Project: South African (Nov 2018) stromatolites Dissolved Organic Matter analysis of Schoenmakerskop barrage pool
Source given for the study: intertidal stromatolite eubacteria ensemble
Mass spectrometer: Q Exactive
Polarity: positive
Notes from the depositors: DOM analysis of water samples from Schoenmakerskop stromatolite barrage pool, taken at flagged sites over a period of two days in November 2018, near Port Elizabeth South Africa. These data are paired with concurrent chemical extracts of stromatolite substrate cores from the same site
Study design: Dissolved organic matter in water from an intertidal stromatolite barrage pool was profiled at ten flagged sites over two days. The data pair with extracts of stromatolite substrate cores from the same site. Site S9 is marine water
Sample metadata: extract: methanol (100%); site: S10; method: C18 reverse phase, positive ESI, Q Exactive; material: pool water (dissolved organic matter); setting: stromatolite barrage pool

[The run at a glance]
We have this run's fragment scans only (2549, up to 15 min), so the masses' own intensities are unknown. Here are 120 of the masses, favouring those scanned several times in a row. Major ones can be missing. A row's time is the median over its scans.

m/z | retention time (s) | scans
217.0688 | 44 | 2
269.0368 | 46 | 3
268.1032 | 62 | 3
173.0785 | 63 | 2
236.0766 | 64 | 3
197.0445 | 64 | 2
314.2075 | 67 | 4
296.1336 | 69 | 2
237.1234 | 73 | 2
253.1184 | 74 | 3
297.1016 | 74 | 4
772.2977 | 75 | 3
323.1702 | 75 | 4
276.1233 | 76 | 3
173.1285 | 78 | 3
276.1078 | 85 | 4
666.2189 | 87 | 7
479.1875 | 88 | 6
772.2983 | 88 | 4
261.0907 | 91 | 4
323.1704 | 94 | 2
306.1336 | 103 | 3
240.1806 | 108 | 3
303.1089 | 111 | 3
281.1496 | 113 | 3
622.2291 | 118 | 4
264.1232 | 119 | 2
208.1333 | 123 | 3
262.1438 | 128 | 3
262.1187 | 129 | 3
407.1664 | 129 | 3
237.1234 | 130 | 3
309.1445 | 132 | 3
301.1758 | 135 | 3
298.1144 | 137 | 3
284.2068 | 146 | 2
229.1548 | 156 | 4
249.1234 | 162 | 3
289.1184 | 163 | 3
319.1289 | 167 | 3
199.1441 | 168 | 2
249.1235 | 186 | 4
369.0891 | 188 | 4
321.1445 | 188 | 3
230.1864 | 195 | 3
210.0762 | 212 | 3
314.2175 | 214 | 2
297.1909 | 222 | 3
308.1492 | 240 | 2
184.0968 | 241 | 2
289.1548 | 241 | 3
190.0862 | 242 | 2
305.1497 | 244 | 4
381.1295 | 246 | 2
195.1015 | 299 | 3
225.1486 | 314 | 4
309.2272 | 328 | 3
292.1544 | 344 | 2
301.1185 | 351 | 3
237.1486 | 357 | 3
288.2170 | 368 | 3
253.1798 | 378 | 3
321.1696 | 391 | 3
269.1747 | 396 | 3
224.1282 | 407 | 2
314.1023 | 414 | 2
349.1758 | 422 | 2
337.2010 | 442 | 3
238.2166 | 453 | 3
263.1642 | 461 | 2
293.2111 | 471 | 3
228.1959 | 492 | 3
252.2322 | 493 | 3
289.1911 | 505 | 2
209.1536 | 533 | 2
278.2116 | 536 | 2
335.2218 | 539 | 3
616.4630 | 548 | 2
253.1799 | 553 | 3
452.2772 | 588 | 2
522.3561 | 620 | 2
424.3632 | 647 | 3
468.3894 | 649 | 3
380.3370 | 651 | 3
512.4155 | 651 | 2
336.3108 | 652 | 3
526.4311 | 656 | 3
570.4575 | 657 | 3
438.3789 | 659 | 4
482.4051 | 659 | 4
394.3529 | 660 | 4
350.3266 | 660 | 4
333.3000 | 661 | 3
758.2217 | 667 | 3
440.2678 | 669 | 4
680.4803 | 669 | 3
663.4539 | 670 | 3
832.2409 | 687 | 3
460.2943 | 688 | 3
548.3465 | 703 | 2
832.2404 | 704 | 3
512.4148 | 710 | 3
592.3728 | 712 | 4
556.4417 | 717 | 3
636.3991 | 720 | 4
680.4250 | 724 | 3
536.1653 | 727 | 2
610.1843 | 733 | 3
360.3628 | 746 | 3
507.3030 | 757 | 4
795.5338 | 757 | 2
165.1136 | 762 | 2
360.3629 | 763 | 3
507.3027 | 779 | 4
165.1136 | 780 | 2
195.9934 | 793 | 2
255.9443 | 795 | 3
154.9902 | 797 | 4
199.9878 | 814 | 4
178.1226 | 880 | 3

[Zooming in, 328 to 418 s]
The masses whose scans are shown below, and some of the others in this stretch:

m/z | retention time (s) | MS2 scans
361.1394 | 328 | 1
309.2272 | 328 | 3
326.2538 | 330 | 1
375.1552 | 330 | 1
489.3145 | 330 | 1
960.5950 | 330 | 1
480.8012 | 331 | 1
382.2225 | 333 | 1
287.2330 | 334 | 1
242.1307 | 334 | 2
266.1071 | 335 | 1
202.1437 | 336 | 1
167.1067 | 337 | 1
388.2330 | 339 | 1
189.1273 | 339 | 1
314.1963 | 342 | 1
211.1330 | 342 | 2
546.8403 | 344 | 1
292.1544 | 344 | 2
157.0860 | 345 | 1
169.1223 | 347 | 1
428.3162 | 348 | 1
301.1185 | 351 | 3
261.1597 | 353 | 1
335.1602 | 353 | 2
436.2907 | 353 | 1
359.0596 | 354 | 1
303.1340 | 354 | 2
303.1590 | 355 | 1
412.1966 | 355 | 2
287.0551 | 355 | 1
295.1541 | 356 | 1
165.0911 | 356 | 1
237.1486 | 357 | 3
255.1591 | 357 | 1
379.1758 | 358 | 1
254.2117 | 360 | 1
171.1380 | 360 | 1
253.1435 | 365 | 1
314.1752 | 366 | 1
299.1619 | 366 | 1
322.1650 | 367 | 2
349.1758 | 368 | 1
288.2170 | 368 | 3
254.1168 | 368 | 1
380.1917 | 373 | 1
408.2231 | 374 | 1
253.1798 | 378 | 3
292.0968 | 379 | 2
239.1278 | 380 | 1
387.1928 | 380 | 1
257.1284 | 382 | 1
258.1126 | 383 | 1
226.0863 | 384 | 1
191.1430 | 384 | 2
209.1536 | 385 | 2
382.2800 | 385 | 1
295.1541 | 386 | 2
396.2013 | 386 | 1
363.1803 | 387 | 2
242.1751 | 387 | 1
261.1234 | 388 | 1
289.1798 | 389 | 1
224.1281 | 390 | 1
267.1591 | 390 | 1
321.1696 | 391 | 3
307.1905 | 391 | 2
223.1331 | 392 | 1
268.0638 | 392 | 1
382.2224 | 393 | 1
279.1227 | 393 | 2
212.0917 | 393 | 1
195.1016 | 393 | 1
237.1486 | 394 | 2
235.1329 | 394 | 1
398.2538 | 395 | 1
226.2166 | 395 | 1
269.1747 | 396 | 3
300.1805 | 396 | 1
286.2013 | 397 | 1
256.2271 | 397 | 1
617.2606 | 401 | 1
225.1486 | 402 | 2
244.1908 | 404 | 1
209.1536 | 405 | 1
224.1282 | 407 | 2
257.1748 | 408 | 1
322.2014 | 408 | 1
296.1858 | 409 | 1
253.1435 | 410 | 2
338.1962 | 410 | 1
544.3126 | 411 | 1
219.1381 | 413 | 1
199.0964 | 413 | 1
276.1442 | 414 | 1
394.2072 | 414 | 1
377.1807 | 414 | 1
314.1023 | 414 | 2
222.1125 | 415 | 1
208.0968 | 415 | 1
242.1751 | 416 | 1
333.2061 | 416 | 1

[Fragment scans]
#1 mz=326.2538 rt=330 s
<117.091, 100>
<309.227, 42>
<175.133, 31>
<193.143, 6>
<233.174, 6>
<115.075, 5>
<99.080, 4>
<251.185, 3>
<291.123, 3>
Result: [M+NH4]+ of C15H32O6; a weak lead is PPG (5), CC(O)COC(C)COC(C)COC(C)COC(C)CO or something close to it. Confidence 0.57.
Candidates for C15H32O6 [M+NH4]+, with the chance of each:
- PPG (5), CC(O)COC(C)COC(C)COC(C)COC(C)CO (33%)
- OCCCOCCCOCCCOCCCOCCCO (22%)
- CC(O)COCC(C)OCC(C)OCC(C)OCC(C)O (in silico) (6%)
- CC(O)COC(C)COCC(C)OCC(C)OCC(C)O (4%)
- CC(O)COCC(C)OC(C)COCC(C)OC(C)CO (3%)
- none of these (32%)
Fragment ions:
- m/z 99.080 C6H11O+
- m/z 115.075 C6H11O2+
- m/z 117.091 C6H13O2+
- m/z 175.133 C9H19O3+
- m/z 193.143 C9H21O4+
- m/z 233.174 C12H25O4+
- m/z 309.227 C15H33O6+

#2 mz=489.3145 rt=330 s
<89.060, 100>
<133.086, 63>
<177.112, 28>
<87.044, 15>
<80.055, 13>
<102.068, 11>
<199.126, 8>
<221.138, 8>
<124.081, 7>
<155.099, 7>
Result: Low-mass fragments fit 133.086 C6H13O3+, 89.060 C4H9O2+, 87.044 C4H7O2+. Commonly read as 133.086 (polyethylene glycol unit), 89.060 (polyethylene glycol unit), though other structures fit.

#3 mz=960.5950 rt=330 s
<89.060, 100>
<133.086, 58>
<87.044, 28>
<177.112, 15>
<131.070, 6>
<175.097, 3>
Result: [M+NH4]+ of C42H86O22, probably OCCOCCOCCOCCOCCOCCOCCOCCOCCOCCOCCOCCOCCOCCOCCOCCOCCOCCOCCOCCOCCO. Confidence 0.77.
Candidates for C42H86O22 [M+NH4]+, with the chance of each:
- OCCOCCOCCOCCOCCOCCOCCOCCOCCOCCOCCOCCOCCOCCOCCOCCOCCOCCOCCOCCOCCO (77%)
- none of these (23%)
Fragment ions:
- m/z 87.044 C4H7O2+
- m/z 89.060 C4H9O2+ from *CCOCCO
- m/z 131.070 C6H11O3+
- m/z 133.086 C6H13O3+ from *CCOCCOCCO
- m/z 177.112 C8H17O4+ from *CCOCCOCCOCCO

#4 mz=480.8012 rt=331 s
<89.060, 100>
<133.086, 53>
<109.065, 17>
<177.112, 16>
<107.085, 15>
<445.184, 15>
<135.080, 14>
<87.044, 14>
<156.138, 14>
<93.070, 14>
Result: Low-mass fragments fit 156.138 C9H18NO+, 135.080 C9H11O+, 133.086 C6H13O3+, 109.065 C7H9O+, 107.085 C8H11+, 93.070 C7H9+, 89.060 C4H9O2+, 87.044 C4H7O2+. Commonly read as 133.086 (polyethylene glycol unit), 89.060 (polyethylene glycol unit), though other structures fit.

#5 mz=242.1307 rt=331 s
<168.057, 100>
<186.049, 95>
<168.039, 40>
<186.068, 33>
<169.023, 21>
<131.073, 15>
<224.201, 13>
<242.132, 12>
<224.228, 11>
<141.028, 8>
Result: [M+H]+ of C13H20ClNO; best candidate, uncertain: threo-Dihydrobupropion, CC(NC(C)(C)C)C(O)c1cccc(Cl)c1.

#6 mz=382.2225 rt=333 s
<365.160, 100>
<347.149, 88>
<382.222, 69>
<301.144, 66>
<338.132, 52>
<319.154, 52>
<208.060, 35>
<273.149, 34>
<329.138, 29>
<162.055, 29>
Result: Best ion formula, uncertain: C20H32NO6+. Confidence 0.86.
Fragment ions:
- m/z 162.055 C9H8NO2+
- m/z 208.060 C10H10NO4+
- m/z 273.149 C17H21O3+
- m/z 301.144 C18H21O4+
- m/z 319.154 C18H23O5+
- m/z 382.222 C20H32NO6+ precursor

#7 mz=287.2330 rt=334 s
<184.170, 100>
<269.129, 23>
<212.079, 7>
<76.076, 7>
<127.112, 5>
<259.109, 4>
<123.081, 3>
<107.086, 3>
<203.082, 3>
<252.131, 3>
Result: C15H31N2O3+; most likely C15H30N2O3 as [M+H]+. No structure assigned. Confidence 0.83. Likely class: Carboxylic acids and derivatives.
Candidates for C15H30N2O3 [M+H]+, with the chance of each:
- carboxymethyl-dimethyl-[3-(octanoylamino)propyl]azanium, CCCCCCCC(=O)NCCC[N+](C)(C)CC(=O)[O-] (50%)
- none of these (50%)
Fragment ions:
- m/z 76.076 C3H10NO+
- m/z 127.112 C8H15O+
- m/z 184.170 C11H22NO+

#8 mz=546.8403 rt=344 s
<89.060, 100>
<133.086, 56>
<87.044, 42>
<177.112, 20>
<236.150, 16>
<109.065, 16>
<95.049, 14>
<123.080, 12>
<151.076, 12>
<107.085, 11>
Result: Low-mass fragments fit 151.076 C9H11O2+, 133.086 C6H13O3+, 123.080 C8H11O+, 109.065 C7H9O+, 107.085 C8H11+, 95.049 C6H7O+, 89.060 C4H9O2+, 87.044 C4H7O2+. Commonly read as 133.086 (polyethylene glycol unit), 89.060 (polyethylene glycol unit), though other structures fit.

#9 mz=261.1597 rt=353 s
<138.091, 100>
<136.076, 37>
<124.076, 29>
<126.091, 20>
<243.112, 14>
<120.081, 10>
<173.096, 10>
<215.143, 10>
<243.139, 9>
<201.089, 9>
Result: C15H21N2O2+; most likely C15H20N2O2 as [M+H]+. No structure assigned. Confidence 0.83.
Fragment ions:
- m/z 120.081 C8H10N+
- m/z 124.076 C7H10NO+
- m/z 126.091 C7H12NO+
- m/z 136.076 C8H10NO+
- m/z 138.091 C8H12NO+
- m/z 173.096 C12H13O+

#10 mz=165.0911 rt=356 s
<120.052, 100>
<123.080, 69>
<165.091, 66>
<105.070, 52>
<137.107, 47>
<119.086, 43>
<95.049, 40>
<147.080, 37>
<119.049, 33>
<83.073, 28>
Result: C10H13O2+; most likely C10H12O2 as [M+H]+. No structure assigned. Confidence 0.83.
Fragment ions:
- m/z 95.049 C6H7O+
- m/z 105.070 C8H9+
- m/z 119.049 C8H7O+
- m/z 119.086 C9H11+
- m/z 123.080 C8H11O+
- m/z 147.080 C10H11O+
- m/z 165.091 C10H13O2+ precursor

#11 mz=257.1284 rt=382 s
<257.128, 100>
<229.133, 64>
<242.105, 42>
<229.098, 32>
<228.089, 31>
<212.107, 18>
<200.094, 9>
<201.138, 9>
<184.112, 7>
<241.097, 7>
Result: Composition C15H17N2O2+; not identified further. Confidence 1.00.
Fragment ions:
- m/z 184.112 C13H14N+
- m/z 200.094 C12H12N2O+•
- m/z 201.138 C13H17N2+
- m/z 212.107 C14H14NO+
- m/z 228.089 C13H12N2O2+•
- m/z 229.098 C13H13N2O2+
- m/z 229.133 C14H17N2O+
- m/z 241.097 C14H13N2O2+
- m/z 242.105 C14H14N2O2+•
- m/z 257.128 C15H17N2O2+ precursor

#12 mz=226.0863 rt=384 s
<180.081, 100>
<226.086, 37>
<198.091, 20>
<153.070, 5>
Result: C14H12NO2+; most likely C14H11NO2 as [M+H]+. No structure assigned. Confidence 0.95.
Candidates for C14H11NO2 [M+H]+, with the chance of each:
- 6-[(E)-2-phenylethenyl]pyridine-2-carboxylic acid, O=C(O)c1cccc(C=Cc2ccccc2)n1 (43%)
- 5-[(E)-2-phenylethenyl]pyridine-2-carboxylic acid, O=C(O)c1ccc(C=Cc2ccccc2)cn1 (5%)
- none of these (52%)
Fragment ions:
- m/z 153.070 C12H9+
- m/z 180.081 C13H10N+
- m/z 198.091 C13H12NO+
- m/z 226.086 C14H12NO2+ precursor

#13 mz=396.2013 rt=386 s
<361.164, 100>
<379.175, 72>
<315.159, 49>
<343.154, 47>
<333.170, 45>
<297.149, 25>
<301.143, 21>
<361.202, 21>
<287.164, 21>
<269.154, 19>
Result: C20H30NO7+; most likely C20H26O7 as [M+NH4]+. No structure assigned. Confidence 0.95.
Fragment ions:
- m/z 269.154 C18H21O2+
- m/z 287.164 C18H23O3+
- m/z 297.149 C19H21O3+
- m/z 301.143 C18H21O4+
- m/z 315.159 C19H23O4+
- m/z 333.170 C19H25O5+
- m/z 343.154 C20H23O5+
- m/z 361.164 C20H25O6+
- m/z 379.175 C20H27O7+

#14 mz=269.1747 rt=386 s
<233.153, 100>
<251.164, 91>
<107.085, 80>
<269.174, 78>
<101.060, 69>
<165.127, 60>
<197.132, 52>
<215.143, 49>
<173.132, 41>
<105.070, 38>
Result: Composition C15H25O4+; not identified further. Confidence 1.00.
Fragment ions:
- m/z 101.060 C5H9O2+
- m/z 105.070 C8H9+
- m/z 107.085 C8H11+
- m/z 165.127 C11H17O+
- m/z 173.132 C13H17+
- m/z 197.132 C15H17+
- m/z 215.143 C15H19O+
- m/z 233.153 C15H21O2+
- m/z 251.164 C15H23O3+
- m/z 269.174 C15H25O4+ precursor

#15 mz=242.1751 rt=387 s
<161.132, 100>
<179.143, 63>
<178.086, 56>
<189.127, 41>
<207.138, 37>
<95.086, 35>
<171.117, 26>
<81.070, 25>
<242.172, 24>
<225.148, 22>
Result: Composition C13H24NO3+; not identified further. Confidence 0.99.
Fragment ions:
- m/z 81.070 C6H9+
- m/z 95.086 C7H11+
- m/z 161.132 C12H17+
- m/z 171.117 C13H15+
- m/z 179.143 C12H19O+
- m/z 189.127 C13H17O+
- m/z 207.138 C13H19O2+
- m/z 225.148 C13H21O3+

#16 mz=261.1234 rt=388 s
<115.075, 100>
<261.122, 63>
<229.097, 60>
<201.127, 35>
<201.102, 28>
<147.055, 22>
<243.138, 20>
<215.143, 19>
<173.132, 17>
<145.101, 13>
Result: C14H17N2O3+; most likely C14H16N2O3 as [M+H]+. No structure assigned. Confidence 0.94.
Candidates for C14H16N2O3 [M+H]+, with the chance of each:
- COC(=O)CCCCn1cnc2ccccc2c1=O (in silico) (13%)
- none of these (87%)
Fragment ions:
- m/z 115.075 C6H11O2+
- m/z 145.101 C11H13+
- m/z 147.055 C8H7N2O+
- m/z 173.132 C13H17+
- m/z 201.102 C12H13N2O+
- m/z 229.097 C13H13N2O2+
- m/z 261.122 C14H17N2O3+ precursor

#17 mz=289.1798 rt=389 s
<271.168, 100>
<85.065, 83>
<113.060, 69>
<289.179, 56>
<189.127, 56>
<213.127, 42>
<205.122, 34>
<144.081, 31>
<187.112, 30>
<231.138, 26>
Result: Composition C18H25O3+; not identified further. Confidence 0.99.
Fragment ions:
- m/z 85.065 C5H9O+
- m/z 113.060 C6H9O2+
- m/z 187.112 C13H15O+
- m/z 189.127 C13H17O+
- m/z 205.122 C13H17O2+
- m/z 213.127 C15H17O+
- m/z 231.138 C15H19O2+
- m/z 271.168 C18H23O2+
- m/z 289.179 C18H25O3+ precursor

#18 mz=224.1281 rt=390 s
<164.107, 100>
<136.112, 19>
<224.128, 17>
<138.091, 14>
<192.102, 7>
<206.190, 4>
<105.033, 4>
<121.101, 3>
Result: Composition C12H18NO3+; not identified further. Confidence 1.00.
Fragment ions:
- m/z 136.112 C9H14N+
- m/z 138.091 C8H12NO+
- m/z 164.107 C10H14NO+
- m/z 192.102 C11H14NO2+
- m/z 224.128 C12H18NO3+ precursor

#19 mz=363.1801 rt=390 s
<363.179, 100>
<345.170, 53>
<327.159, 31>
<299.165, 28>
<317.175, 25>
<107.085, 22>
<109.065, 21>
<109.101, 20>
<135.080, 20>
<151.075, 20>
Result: C20H27O6+; most likely C20H26O6 as [M+H]+. No structure assigned. Confidence 0.84.
Fragment ions:
- m/z 107.085 C8H11+
- m/z 109.065 C7H9O+
- m/z 109.101 C8H13+
- m/z 135.080 C9H11O+
- m/z 151.075 C9H11O2+
- m/z 299.165 C19H23O3+
- m/z 317.175 C19H25O4+
- m/z 327.159 C20H23O4+
- m/z 345.170 C20H25O5+
- m/z 363.179 C20H27O6+ precursor

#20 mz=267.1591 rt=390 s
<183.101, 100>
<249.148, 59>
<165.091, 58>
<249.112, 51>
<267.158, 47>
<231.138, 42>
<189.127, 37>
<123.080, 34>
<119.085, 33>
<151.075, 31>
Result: Composition C15H23O4+; not identified further. Confidence 1.00.
Fragment ions:
- m/z 119.085 C9H11+
- m/z 123.080 C8H11O+
- m/z 151.075 C9H11O2+
- m/z 165.091 C10H13O2+
- m/z 183.101 C10H15O3+
- m/z 189.127 C13H17O+
- m/z 231.138 C15H19O2+
- m/z 249.148 C15H21O3+
- m/z 267.158 C15H23O4+ precursor

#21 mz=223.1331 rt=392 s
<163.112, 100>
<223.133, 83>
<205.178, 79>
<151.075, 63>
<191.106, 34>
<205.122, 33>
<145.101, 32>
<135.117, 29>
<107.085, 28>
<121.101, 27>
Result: Composition C13H19O3+; not identified further. Confidence 1.00.
Fragment ions:
- m/z 107.085 C8H11+
- m/z 135.117 C10H15+
- m/z 145.101 C11H13+
- m/z 151.075 C9H11O2+
- m/z 163.112 C11H15O+
- m/z 191.106 C12H15O2+
- m/z 205.122 C13H17O2+
- m/z 223.133 C13H19O3+ precursor

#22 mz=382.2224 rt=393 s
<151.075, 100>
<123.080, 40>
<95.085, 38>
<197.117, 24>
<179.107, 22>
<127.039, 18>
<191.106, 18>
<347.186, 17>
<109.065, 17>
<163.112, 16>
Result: C20H32NO6+; most likely C20H28O6 as [M+NH4]+. No structure assigned. Confidence 0.90.
Fragment ions:
- m/z 95.085 C7H11+
- m/z 109.065 C7H9O+
- m/z 123.080 C8H11O+
- m/z 127.039 C6H7O3+
- m/z 151.075 C9H11O2+
- m/z 163.112 C11H15O+
- m/z 179.107 C11H15O2+
- m/z 191.106 C12H15O2+
- m/z 197.117 C11H17O3+
- m/z 347.186 C20H27O5+

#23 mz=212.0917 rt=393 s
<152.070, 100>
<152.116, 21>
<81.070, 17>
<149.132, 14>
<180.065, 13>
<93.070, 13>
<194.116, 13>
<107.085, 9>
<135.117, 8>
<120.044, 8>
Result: C10H14NO4+; most likely C10H13NO4 as [M+H]+. No structure assigned. Confidence 0.83.
Fragment ions:
- m/z 81.070 C6H9+
- m/z 93.070 C7H9+
- m/z 107.085 C8H11+
- m/z 120.044 C7H6NO+
- m/z 152.070 C8H10NO2+
- m/z 180.065 C9H10NO3+

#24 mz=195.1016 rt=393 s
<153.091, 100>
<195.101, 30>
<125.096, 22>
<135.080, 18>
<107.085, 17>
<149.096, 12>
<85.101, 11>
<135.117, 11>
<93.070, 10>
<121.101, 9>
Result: Composition C11H15O3+; not identified further. Confidence 1.00.
Fragment ions:
- m/z 93.070 C7H9+
- m/z 107.085 C8H11+
- m/z 125.096 C8H13O+
- m/z 135.080 C9H11O+
- m/z 149.096 C10H13O+
- m/z 153.091 C9H13O2+
- m/z 195.101 C11H15O3+ precursor

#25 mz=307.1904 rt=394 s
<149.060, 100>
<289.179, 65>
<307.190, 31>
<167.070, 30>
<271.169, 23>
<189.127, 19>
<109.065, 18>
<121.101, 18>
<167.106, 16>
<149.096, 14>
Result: Composition C18H27O4+; not identified further. Confidence 1.00.
Fragment ions:
- m/z 109.065 C7H9O+
- m/z 149.060 C9H9O2+
- m/z 149.096 C10H13O+
- m/z 167.070 C9H11O3+
- m/z 167.106 C10H15O2+
- m/z 189.127 C13H17O+
- m/z 271.169 C18H23O2+
- m/z 289.179 C18H25O3+
- m/z 307.190 C18H27O4+ precursor

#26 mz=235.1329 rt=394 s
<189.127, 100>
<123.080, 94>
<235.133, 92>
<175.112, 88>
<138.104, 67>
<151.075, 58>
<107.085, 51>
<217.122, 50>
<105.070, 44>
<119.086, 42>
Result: Composition C14H19O3+; not identified further. Confidence 1.00.
Fragment ions:
- m/z 105.070 C8H9+
- m/z 107.085 C8H11+
- m/z 119.086 C9H11+
- m/z 123.080 C8H11O+
- m/z 151.075 C9H11O2+
- m/z 175.112 C12H15O+
- m/z 189.127 C13H17O+
- m/z 217.122 C14H17O2+
- m/z 235.133 C14H19O3+ precursor

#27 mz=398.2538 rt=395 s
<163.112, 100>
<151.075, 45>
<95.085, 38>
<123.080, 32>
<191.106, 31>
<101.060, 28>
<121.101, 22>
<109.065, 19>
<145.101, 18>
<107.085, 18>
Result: C21H36NO6+; most likely C21H32O6 as [M+NH4]+. No structure assigned. Confidence 0.92.
Fragment ions:
- m/z 95.085 C7H11+
- m/z 101.060 C5H9O2+
- m/z 107.085 C8H11+
- m/z 109.065 C7H9O+
- m/z 123.080 C8H11O+
- m/z 145.101 C11H13+
- m/z 151.075 C9H11O2+
- m/z 163.112 C11H15O+
- m/z 191.106 C12H15O2+

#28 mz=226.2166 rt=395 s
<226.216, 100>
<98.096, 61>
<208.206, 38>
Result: Composition C14H28NO+; not identified further. Confidence 1.00.
Fragment ions:
- m/z 98.096 C6H12N+
- m/z 208.206 C14H26N+
- m/z 226.216 C14H28NO+ precursor

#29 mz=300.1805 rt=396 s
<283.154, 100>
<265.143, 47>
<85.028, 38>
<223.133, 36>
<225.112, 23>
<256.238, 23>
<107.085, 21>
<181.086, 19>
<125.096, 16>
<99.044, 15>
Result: C15H26NO5+; most likely C15H22O5 as [M+NH4]+. No structure assigned. Confidence 0.96.
Fragment ions:
- m/z 85.028 C4H5O2+
- m/z 99.044 C5H7O2+
- m/z 107.085 C8H11+
- m/z 125.096 C8H13O+
- m/z 181.086 C10H13O3+
- m/z 223.133 C13H19O3+
- m/z 225.112 C12H17O4+
- m/z 265.143 C15H21O4+
- m/z 283.154 C15H23O5+

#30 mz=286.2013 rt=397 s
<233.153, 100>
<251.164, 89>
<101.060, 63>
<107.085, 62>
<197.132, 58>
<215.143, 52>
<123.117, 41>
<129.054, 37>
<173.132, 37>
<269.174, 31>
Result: Composition C15H28NO4+; not identified further. Confidence 1.00.
Fragment ions:
- m/z 101.060 C5H9O2+
- m/z 107.085 C8H11+
- m/z 123.117 C9H15+
- m/z 129.054 C6H9O3+
- m/z 173.132 C13H17+
- m/z 197.132 C15H17+
- m/z 215.143 C15H19O+
- m/z 233.153 C15H21O2+
- m/z 251.164 C15H23O3+
- m/z 269.174 C15H25O4+

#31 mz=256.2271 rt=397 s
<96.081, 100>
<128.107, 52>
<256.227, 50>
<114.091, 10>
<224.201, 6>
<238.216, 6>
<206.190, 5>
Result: C15H30NO2+; most likely C15H29NO2 as [M+H]+. No structure assigned. Confidence 0.75.
Fragment ions:
- m/z 96.081 C6H10N+
- m/z 114.091 C6H12NO+
- m/z 128.107 C7H14NO+
- m/z 206.190 C14H24N+
- m/z 224.201 C14H26NO+
- m/z 238.216 C15H28NO+
- m/z 256.227 C15H30NO2+ precursor

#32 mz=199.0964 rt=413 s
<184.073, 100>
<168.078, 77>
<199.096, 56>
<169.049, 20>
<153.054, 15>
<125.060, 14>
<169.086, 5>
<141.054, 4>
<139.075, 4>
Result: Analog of 1,3,5-Trimethoxybenzene (COc1cc(OC)cc(OC)c1); mass difference +30.0106, +CH2O. That gives C10H14O4 ([M+H]+). The formula is firmer than the structure.
Fragment ions:
- m/z 125.060 C7H9O2+
- m/z 139.075 C8H11O2+
- m/z 168.078 C9H12O3+•
- m/z 169.086 C9H13O3+
- m/z 199.096 C10H15O4+ precursor

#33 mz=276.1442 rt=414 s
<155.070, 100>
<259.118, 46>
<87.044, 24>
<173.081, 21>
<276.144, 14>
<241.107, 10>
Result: Composition C12H22NO6+; not identified further. Confidence 1.00.
Fragment ions:
- m/z 87.044 C4H7O2+
- m/z 155.070 C8H11O3+
- m/z 173.081 C8H13O4+
- m/z 241.107 C12H17O5+
- m/z 259.118 C12H19O6+
- m/z 276.144 C12H22NO6+ precursor

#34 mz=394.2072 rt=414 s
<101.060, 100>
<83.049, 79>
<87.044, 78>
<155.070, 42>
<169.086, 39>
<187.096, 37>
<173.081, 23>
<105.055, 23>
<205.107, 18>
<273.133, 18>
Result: C17H32NO9+; most likely C17H28O9 as [M+NH4]+. No structure assigned. Confidence 1.00. Likely class: Carboxylic acids and derivatives.
Candidates for C17H28O9 [M+NH4]+, with the chance of each:
- CCC(O)CC(=O)OC(C)CC(=O)OC(C)CC(=O)OC(C)CC(=O)O (in silico) (9%)
- COC(=O)CC(C)OC(=O)CC(C)OC(=O)CC(C)OC(=O)CC(C)O (in silico) (3%)
- none of these (88%)
Fragment ions:
- m/z 83.049 C5H7O+
- m/z 87.044 C4H7O2+
- m/z 101.060 C5H9O2+
- m/z 105.055 C4H9O3+
- m/z 155.070 C8H11O3+
- m/z 169.086 C9H13O3+
- m/z 173.081 C8H13O4+
- m/z 187.096 C9H15O4+
- m/z 205.107 C9H17O5+
- m/z 273.133 C13H21O6+

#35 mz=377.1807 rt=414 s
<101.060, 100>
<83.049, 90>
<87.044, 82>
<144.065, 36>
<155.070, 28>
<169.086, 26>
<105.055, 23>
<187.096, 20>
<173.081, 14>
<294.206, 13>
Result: Comes out with scan 34, and together they fit one molecule, C17H28O9, as [M+NH4]+ there and [M+H]+ here. So this ion is probably C17H29O9+.
Fragment ions:
- m/z 83.049 C5H7O+
- m/z 87.044 C4H7O2+
- m/z 101.060 C5H9O2+
- m/z 105.055 C4H9O3+
- m/z 155.070 C8H11O3+
- m/z 169.086 C9H13O3+
- m/z 173.081 C8H13O4+
- m/z 187.096 C9H15O4+

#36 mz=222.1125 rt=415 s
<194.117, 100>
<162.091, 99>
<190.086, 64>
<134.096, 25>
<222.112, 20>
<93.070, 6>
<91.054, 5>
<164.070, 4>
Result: Composition C12H16NO3+; not identified further. Confidence 1.00.
Candidates for C12H17NO4 [M+H-H2O]+, with the chance of each:
- CCC1C(C(=O)O)=C(C)NC(C)=C1C(=O)OC (10%)
- none of these (90%)
Fragment ions:
- m/z 91.054 C7H7+
- m/z 93.070 C7H9+
- m/z 134.096 C9H12N+
- m/z 162.091 C10H12NO+
- m/z 164.070 C9H10NO2+
- m/z 190.086 C11H12NO2+
- m/z 194.117 C11H16NO2+
- m/z 222.112 C12H16NO3+ precursor

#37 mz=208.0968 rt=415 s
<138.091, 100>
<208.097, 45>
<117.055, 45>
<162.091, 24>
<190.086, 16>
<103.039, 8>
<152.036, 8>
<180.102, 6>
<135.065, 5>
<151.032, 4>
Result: Composition C11H14NO3+; not identified further. Confidence 0.99.
Fragment ions:
- m/z 103.039 C4H7O3+
- m/z 117.055 C5H9O3+
- m/z 138.091 C8H12NO+
- m/z 162.091 C10H12NO+
- m/z 180.102 C10H14NO2+
- m/z 190.086 C11H12NO2+
- m/z 208.097 C11H14NO3+ precursor

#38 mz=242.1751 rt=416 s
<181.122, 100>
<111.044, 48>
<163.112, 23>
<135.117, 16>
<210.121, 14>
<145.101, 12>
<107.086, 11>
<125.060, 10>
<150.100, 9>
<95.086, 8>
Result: Composition C13H24NO3+; not identified further. Confidence 1.00.
Fragment ions:
- m/z 95.086 C7H11+
- m/z 107.086 C8H11+
- m/z 111.044 C6H7O2+
- m/z 125.060 C7H9O2+
- m/z 135.117 C10H15+
- m/z 145.101 C11H13+
- m/z 163.112 C11H15O+
- m/z 181.122 C11H17O2+

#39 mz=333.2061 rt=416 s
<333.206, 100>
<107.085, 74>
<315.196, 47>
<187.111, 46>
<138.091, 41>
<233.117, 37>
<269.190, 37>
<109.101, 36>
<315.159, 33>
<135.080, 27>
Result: Composition C20H29O4+; not identified further. Confidence 1.00.
Fragment ions:
- m/z 107.085 C8H11+
- m/z 109.101 C8H13+
- m/z 135.080 C9H11O+
- m/z 187.111 C13H15O+
- m/z 233.117 C14H17O3+
- m/z 269.190 C19H25O+
- m/z 315.196 C20H27O3+
- m/z 333.206 C20H29O4+ precursor

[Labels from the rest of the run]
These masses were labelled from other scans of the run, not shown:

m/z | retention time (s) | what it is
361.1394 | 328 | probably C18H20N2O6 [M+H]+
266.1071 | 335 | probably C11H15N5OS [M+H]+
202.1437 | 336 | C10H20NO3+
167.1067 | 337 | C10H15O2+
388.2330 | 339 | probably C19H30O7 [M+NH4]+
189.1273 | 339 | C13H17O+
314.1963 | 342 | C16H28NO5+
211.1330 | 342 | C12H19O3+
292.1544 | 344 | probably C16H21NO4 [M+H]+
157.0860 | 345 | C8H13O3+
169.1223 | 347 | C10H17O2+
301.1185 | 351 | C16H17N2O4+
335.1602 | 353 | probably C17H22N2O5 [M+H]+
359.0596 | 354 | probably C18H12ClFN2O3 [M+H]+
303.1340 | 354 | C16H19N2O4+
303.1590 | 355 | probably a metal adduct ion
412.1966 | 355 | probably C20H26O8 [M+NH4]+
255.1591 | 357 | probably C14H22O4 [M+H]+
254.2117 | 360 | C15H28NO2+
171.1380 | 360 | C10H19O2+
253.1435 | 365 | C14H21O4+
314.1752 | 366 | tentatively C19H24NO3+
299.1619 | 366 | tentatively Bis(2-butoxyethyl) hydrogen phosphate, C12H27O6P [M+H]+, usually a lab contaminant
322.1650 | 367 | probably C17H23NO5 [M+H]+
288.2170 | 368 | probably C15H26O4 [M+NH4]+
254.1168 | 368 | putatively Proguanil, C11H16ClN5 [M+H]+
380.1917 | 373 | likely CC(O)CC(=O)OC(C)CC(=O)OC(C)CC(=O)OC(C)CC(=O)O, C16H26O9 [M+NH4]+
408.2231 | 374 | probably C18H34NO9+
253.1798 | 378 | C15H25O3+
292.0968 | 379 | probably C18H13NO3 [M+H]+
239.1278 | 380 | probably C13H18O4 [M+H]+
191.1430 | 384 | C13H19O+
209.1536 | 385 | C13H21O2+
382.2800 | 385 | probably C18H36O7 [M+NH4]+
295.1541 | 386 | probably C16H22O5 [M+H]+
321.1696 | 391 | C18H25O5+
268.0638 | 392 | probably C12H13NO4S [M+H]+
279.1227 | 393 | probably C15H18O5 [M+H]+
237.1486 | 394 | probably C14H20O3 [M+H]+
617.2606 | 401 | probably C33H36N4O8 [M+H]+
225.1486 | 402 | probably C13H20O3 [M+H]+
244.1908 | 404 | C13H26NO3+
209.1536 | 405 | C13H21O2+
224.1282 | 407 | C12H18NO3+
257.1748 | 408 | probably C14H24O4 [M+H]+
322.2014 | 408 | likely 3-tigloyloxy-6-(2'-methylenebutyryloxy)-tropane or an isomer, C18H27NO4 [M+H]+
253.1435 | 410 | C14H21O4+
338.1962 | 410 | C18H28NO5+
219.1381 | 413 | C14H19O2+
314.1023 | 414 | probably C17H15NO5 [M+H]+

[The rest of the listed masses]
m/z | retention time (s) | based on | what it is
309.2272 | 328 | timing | probably [M+H]+ of the molecule that gives 326.2538 (tentatively PPG (5) or an isomer), usually a lab contaminant
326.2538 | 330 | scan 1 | tentatively PPG (5) or an isomer, C15H32O6 [M+NH4]+, usually a lab contaminant
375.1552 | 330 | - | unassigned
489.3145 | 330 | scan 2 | unassigned
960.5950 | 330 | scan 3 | likely OCCOCCOCCOCCOCCOCCOCCOCCOCCOCCOCCOCCOCCOCCOCCOCCOCCOCCOCCOCCOCCO, C42H86O22 [M+NH4]+, usually a lab contaminant
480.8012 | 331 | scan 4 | unassigned
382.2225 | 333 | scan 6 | tentatively C20H32NO6+
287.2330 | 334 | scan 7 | probably C15H30N2O3 [M+H]+
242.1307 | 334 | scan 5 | tentatively threo-Dihydrobupropion, C13H20ClNO [M+H]+
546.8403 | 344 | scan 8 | unassigned
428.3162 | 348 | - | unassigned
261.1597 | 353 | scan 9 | probably C15H20N2O2 [M+H]+
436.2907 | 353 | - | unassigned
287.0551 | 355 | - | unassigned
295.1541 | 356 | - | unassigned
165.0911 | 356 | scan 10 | probably C10H12O2 [M+H]+
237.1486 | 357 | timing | probably [M+H-H2O]+ of the molecule that gives 255.1591 (C14H22O4)
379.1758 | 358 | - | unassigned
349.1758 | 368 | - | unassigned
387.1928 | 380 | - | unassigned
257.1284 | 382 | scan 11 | C15H17N2O2+
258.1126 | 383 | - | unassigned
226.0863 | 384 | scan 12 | probably C14H11NO2 [M+H]+
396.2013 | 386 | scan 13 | probably C20H26O7 [M+NH4]+
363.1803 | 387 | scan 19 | probably C20H26O6 [M+H]+
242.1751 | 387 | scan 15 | C13H24NO3+
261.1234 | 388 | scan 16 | probably C14H16N2O3 [M+H]+
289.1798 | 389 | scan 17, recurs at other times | C18H25O3+ (perhaps background, or a peak's tail)
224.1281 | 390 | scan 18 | C12H18NO3+
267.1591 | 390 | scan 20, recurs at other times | C15H23O4+ (perhaps background, or a peak's tail)
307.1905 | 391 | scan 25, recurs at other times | C18H27O4+ (perhaps background, or a peak's tail)
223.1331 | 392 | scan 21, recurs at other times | C13H19O3+ (perhaps background, or a peak's tail)
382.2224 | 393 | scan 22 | probably C20H28O6 [M+NH4]+
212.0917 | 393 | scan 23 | probably C10H13NO4 [M+H]+
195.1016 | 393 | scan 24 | C11H15O3+
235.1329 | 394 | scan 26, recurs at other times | C14H19O3+ (perhaps background, or a peak's tail)
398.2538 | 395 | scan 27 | probably C21H32O6 [M+NH4]+
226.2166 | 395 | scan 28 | C14H28NO+
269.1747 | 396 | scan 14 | C15H25O4+
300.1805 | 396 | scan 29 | probably C15H22O5 [M+NH4]+
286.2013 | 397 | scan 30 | C15H28NO4+
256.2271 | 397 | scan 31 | probably C15H29NO2 [M+H]+
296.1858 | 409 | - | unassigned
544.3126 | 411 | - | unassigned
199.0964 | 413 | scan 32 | probably C10H14O4 [M+H]+
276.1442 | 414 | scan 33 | C12H22NO6+
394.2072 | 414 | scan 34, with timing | probably [M+NH4]+ of the molecule that gives 377.1807 (C17H28O9)
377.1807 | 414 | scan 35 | probably C17H28O9 [M+H]+
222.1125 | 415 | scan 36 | C12H16NO3+
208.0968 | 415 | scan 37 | C11H14NO3+
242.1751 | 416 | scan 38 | C13H24NO3+
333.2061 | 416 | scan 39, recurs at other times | C20H29O4+ (perhaps background, or a peak's tail)

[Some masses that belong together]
- At 330 s, 2 masses probably come from one molecule, tentatively PPG (5) or an isomer (C15H32O6), usually a lab contaminant: 326.2538 [M+NH4]+ and 309.2272 [M+H]+.
- At 357 s, 2 masses probably come from one molecule, C14H22O4: 255.1591 [M+H]+ and 237.1486 [M+H-H2O]+.
- At 414 s, 2 masses probably come from one molecule, C17H28O9: 377.1807 [M+H]+ and 394.2072 [M+NH4]+.